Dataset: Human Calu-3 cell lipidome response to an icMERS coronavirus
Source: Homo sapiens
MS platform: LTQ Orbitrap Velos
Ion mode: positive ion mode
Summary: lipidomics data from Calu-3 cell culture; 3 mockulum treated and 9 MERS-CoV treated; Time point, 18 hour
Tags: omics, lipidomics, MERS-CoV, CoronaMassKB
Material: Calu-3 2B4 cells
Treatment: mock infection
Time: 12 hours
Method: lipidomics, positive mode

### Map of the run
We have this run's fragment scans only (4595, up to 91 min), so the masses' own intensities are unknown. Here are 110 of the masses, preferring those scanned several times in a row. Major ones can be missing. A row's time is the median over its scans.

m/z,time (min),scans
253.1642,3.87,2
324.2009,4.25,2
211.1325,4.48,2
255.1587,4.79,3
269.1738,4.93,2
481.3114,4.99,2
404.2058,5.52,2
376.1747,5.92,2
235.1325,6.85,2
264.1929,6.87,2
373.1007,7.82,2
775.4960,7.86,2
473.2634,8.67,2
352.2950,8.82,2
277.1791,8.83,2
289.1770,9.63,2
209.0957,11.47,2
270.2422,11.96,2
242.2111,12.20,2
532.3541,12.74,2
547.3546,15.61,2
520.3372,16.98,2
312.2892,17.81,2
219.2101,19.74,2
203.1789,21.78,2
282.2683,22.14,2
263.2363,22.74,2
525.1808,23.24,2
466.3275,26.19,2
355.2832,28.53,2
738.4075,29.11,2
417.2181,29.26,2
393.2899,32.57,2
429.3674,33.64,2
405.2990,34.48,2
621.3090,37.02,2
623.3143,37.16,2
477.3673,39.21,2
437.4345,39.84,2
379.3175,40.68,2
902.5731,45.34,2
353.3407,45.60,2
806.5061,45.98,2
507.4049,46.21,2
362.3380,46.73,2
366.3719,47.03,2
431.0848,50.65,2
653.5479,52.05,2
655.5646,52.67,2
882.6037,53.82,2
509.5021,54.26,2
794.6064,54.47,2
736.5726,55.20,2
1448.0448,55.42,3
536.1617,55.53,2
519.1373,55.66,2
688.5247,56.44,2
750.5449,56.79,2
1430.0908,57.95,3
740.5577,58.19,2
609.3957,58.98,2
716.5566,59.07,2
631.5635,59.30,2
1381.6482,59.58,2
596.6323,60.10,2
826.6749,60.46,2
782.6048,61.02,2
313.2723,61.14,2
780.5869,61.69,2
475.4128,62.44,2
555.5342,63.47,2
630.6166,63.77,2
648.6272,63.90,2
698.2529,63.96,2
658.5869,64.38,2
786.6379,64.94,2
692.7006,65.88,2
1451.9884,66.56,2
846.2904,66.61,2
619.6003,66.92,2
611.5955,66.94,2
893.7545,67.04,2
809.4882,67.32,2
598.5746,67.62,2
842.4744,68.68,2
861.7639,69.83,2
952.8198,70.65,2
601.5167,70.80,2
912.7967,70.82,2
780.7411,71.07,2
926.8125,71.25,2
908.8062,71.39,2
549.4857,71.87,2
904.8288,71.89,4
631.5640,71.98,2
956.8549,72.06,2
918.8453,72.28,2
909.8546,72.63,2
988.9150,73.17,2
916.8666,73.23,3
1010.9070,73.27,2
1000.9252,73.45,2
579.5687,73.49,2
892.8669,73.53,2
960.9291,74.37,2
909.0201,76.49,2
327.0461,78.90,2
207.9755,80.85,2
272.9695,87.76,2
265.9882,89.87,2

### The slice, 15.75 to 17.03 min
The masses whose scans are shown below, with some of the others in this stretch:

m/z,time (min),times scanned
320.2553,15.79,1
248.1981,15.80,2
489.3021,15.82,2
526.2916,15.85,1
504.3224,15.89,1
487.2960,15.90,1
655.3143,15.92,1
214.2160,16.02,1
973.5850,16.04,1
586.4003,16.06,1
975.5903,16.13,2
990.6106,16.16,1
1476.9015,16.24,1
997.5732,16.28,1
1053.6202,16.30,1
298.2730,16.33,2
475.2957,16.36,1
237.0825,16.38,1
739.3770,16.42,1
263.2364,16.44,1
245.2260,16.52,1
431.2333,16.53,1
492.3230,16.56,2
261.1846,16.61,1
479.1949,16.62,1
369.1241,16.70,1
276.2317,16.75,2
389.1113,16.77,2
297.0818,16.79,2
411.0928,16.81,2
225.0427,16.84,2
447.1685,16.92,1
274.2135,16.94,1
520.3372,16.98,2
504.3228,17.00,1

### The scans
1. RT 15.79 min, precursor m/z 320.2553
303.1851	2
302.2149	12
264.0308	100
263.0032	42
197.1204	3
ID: Composition C18H35NNaO2+; not identified further. This ion alone may not settle the call.

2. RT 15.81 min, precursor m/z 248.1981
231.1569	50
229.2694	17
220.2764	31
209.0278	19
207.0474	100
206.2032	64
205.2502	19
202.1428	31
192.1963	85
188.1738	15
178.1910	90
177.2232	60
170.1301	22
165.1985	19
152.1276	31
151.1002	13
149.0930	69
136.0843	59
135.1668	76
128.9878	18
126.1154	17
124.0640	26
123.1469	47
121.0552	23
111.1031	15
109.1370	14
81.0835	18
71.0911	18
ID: Best ion formula, uncertain: C14H27NNaO+. This ion alone may not settle the call. Some main peaks are unassigned, so the spectrum may be mixed.

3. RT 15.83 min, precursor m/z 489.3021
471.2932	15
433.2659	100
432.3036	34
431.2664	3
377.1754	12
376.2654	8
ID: Likely formula C29H43O4P ([M+H]+, ion C29H44O4P+). What was isolated is the M+2 isotope of that ion. (p = 0.80)

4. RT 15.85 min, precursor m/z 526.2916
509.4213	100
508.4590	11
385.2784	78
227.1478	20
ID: Composition C27H45NO7P+; not identified further. This scan alone may not settle the call. Some main peaks are unassigned, so the spectrum may be mixed.

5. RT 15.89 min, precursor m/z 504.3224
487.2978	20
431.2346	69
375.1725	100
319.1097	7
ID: Best ion formula, uncertain: C29H47NO4P+. (p = 0.59).
Candidates for C29H43O4P [M+NH4]+, with the chance of each: CC(C)(C)c1cc2c(c(C(C)(C)C)c1)OP(=O)(O)Oc1c(cc(C(C)(C)C)cc1C(C)(C)C)C2 (47%); other (53%)
Peak formulas, by exact mass: 319.1097 = C17H20O4P+; 375.1725 = C21H28O4P+; 431.2346 = C25H36O4P+ (loss of C4H11N); 487.2978 = C29H44O4P+ (loss of NH3)

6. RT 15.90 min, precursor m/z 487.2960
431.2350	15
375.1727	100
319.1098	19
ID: Tentatively CC(C)(C)c1cc2c(c(C(C)(C)C)c1)OP(=O)(O)Oc1c(cc(C(C)(C)C)cc1C(C)(C)C)C2 (C29H43O4P, [M+H]+). (p = 0.54). Class: Organic phosphoric acids and derivatives.
Candidates for C29H43O4P [M+H]+, with the chance of each: CC(C)(C)c1cc2c(c(C(C)(C)C)c1)OP(=O)(O)Oc1c(cc(C(C)(C)C)cc1C(C)(C)C)C2 (54%); CC(C)(C)c1ccc2c(C(C)(C)C)c1Cc1c(C(C)(C)C)ccc(c1C(C)(C)C)OP(=O)(O)O2 (4%); COP1(=O)Oc2c(cc(C(C)(C)C)cc2C(C)(C)C)-c2cc(C(C)(C)C)cc(C(C)(C)C)c2O1 (4%); CC(C)(C)c1cc2c(c(C(C)(C)C)c1)Cc1c(cc(C(C)(C)C)cc1C(C)(C)C)OP(=O)(O)O2 (4%); other (34%)
Peak formulas, by exact mass: 319.1098 = C17H20O4P+; 375.1727 = C21H28O4P+; 431.2350 = C25H36O4P+ (loss of C4H8)

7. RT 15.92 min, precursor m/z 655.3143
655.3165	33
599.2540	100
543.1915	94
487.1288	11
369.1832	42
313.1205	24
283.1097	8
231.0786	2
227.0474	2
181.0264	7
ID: Mass differences fit C4H8 to 599.2540. Ranked ion formulas (unconfirmed): C40H44N2NaO5+ 0.19.

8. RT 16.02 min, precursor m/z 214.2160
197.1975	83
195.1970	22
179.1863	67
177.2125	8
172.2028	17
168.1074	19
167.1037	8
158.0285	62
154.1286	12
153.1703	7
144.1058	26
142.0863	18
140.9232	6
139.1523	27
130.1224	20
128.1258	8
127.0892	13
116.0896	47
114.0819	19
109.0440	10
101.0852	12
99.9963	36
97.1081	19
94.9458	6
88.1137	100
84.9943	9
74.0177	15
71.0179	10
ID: Best ion formula, uncertain: C13H28NO+. This scan alone may not settle the call. Some main peaks are unassigned, so the spectrum may be mixed.

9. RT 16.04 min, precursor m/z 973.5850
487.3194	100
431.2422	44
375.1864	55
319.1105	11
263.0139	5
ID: Best ion formula, uncertain: C58H87O8P2+. This scan alone may not settle the call.

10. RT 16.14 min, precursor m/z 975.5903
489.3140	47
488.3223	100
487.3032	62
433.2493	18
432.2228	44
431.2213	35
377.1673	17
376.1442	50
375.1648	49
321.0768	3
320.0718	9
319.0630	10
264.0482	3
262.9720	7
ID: Best ion formula, uncertain: C58H87O8P2+. What was isolated is the M+2 isotope of that ion. (p = 0.72)

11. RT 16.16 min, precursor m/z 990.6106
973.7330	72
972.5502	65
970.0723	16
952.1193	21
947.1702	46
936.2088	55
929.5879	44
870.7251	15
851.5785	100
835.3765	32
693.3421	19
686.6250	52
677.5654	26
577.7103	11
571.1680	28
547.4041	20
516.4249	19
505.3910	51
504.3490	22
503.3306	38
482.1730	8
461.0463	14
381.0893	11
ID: Best ion formula, uncertain: C58H90NO8P2+. This ion alone may not settle the call.

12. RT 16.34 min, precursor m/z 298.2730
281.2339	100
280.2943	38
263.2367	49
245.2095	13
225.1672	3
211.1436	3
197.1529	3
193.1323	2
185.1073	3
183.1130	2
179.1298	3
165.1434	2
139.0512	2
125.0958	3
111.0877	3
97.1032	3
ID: Best ion formula, uncertain: C18H36NO2+.

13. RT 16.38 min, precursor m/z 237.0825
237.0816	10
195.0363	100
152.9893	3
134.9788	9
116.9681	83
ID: Reads as inorganic or metal-containing ion. (p = 0.93)

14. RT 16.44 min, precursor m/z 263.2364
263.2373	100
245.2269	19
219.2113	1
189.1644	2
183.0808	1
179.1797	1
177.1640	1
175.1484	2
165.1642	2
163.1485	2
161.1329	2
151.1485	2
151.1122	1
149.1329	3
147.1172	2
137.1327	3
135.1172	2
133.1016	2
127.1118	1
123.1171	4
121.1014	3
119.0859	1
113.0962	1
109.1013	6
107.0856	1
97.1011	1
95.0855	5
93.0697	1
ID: Probably FA 18:2, C18H32O2, as [M+H-H2O]+. (p = 0.72).
Peak formulas, by exact mass: 93.0697 = C7H9+; 95.0855 = C7H11+; 107.0856 = C8H11+; 109.1013 = C8H13+; 113.0962 = C7H13O+; 119.0859 = C9H11+; 121.1014 = C9H13+; 123.1171 = C9H15+; 133.1016 = C10H13+; 135.1172 = C10H15+; 137.1327 = C10H17+; 147.1172 = C11H15+; 149.1329 = C11H17+; 151.1122 = C10H15O+; 151.1485 = C11H19+; 161.1329 = C12H17+; 163.1485 = C12H19+; 165.1642 = C12H21+ (loss of C6H10O); 175.1484 = C13H19+ (loss of C5H12O); 179.1797 = C13H23+ (loss of C5H8O); 189.1644 = C14H21+ (loss of C4H10O); 245.2269 = C18H29+ (loss of H2O); 263.2373 = C18H31O+ (precursor)

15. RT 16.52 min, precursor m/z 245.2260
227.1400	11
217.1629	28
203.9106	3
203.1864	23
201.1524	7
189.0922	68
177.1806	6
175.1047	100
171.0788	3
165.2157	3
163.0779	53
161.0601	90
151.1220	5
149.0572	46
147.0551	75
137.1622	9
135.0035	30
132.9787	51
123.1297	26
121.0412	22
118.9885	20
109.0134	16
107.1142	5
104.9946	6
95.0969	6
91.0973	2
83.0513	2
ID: Composition C18H29+; not identified further. This scan alone may not settle the call. Some main peaks are unassigned, so the spectrum may be mixed.

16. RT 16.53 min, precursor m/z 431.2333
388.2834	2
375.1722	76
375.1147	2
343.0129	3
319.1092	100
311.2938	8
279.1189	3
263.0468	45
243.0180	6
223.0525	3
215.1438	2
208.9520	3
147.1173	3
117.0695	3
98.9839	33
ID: Mass differences fit C4H8 to 375.1722. Ranked ion formulas (unconfirmed): C25H36O4P+ 0.33.

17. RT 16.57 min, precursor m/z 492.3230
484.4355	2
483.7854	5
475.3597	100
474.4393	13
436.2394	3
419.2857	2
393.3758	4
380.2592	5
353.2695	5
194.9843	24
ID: Best ion formula, uncertain: C28H47NO4P+. This ion alone may not settle the call. Some main peaks are unassigned, so the spectrum may be mixed.

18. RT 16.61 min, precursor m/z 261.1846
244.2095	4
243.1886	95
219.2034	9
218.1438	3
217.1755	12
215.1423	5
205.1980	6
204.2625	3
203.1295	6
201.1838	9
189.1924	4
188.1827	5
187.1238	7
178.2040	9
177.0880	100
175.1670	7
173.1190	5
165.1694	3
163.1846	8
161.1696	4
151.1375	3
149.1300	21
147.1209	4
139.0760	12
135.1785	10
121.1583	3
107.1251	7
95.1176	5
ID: Best ion formula, uncertain: C17H25O2+. This scan alone may not settle the call. Some main peaks are unassigned, so the spectrum may be mixed.

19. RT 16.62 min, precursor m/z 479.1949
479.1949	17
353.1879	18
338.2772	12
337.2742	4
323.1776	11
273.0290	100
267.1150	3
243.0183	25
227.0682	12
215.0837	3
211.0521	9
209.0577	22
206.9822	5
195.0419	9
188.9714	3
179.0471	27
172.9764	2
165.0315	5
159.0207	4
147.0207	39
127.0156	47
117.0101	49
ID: Likely formula C21H36O8P2 ([M+H]+, ion C21H37O8P2+). (p = 0.81).
Candidates for C21H36O8P2 [M+H]+, with the chance of each: COP(=O)(OC)OCC1(CO)COP(Oc2ccc(C(C)(C)C)cc2C(C)(C)C)OC1 (in silico) (13%); other (87%)
Peak formulas, by exact mass: 127.0156 = C2H8O4P+; 147.0207 = C5H8O3P+; 165.0315 = C5H10O4P+; 179.0471 = C6H12O4P+; 195.0419 = C6H12O5P+; 206.9822 = C2H9O7P2+; 209.0577 = C7H14O5P+; 211.0521 = C10H12O3P+; 243.0183 = C6H13O6P2+; 273.0290 = C7H15O7P2+; 323.1776 = C18H28O3P+; 353.1879 = C19H30O4P+; 479.1949 = C21H37O8P2+ (precursor)

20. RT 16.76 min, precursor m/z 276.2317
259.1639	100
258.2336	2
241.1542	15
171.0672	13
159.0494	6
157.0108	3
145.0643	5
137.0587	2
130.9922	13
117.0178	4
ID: Composition C18H30NO+; not identified further. This scan alone may not settle the call. Some main peaks are unassigned, so the spectrum may be mixed.

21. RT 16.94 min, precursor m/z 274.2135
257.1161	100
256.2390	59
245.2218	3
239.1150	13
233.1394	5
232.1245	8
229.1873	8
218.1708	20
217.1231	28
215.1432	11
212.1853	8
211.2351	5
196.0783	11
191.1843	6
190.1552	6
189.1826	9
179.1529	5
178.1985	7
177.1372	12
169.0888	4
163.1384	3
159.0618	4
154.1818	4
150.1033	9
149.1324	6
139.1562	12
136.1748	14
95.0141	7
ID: Composition C16H29NNaO+; not identified further. This ion alone may not settle the call. Some main peaks are unassigned, so the spectrum may be mixed.

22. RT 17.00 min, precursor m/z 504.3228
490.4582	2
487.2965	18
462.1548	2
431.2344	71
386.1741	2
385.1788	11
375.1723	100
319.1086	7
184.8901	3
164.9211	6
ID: Best ion formula, uncertain: C29H47NO4P+. (p = 0.59).
Candidates for C29H43O4P [M+NH4]+, with the chance of each: CC(C)(C)c1cc2c(c(C(C)(C)C)c1)OP(=O)(O)Oc1c(cc(C(C)(C)C)cc1C(C)(C)C)C2 (47%); other (53%)
Peak formulas, by exact mass: 319.1086 = C17H20O4P+; 375.1723 = C21H28O4P+; 431.2344 = C25H36O4P+ (loss of C4H11N); 487.2965 = C29H44O4P+ (loss of NH3)

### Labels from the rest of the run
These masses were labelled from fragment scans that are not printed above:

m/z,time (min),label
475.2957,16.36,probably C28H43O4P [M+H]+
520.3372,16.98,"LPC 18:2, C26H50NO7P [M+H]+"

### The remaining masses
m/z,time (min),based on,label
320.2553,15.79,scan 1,probably C18H35NNaO2+
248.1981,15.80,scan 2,tentatively C14H27NNaO+ (the spectrum may be mixed)
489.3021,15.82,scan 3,perhaps an isotope peak of C29H44O4P+
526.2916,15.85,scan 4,probably C27H45NO7P+ (the spectrum may be mixed)
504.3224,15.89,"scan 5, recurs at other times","tentatively C29H47NO4P+ (perhaps background, or a peak's tail)"
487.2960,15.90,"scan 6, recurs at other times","tentatively CC(C)(C)c1cc2c(c(C(C)(C)C)c1)OP(=O)(O)Oc1c(cc(C(C)(C)C)cc1C(C)(C)C)C2, C29H43O4P [M+H]+, usually a lab contaminant (perhaps background, or a peak's tail)"
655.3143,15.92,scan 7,unassigned
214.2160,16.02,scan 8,tentatively C13H28NO+ (the spectrum may be mixed)
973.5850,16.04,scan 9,tentatively C58H87O8P2+
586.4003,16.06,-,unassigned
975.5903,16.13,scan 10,perhaps an isotope peak of C58H87O8P2+
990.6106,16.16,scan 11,tentatively C58H90NO8P2+
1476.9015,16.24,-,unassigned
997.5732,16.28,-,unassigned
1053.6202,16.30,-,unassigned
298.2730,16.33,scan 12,tentatively C18H36NO2+
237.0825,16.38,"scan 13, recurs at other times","probably an inorganic or metal-containing ion (perhaps background, or a peak's tail)"
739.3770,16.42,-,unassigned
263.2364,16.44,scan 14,"likely FA 18:2, C18H32O2 [M+H-H2O]+"
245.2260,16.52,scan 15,probably C18H29+ (the spectrum may be mixed)
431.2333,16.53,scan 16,unassigned
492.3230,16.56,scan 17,tentatively C28H47NO4P+ (the spectrum may be mixed)
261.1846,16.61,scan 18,tentatively C17H25O2+ (the spectrum may be mixed)
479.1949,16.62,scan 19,probably C21H36O8P2 [M+H]+
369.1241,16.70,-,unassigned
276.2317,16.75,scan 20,probably C18H30NO+ (the spectrum may be mixed)
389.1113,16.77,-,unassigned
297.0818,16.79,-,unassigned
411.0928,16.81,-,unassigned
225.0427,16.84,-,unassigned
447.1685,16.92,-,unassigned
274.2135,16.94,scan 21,probably C16H29NNaO+ (the spectrum may be mixed)
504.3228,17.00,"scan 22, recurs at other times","tentatively C29H47NO4P+ (perhaps background, or a peak's tail)"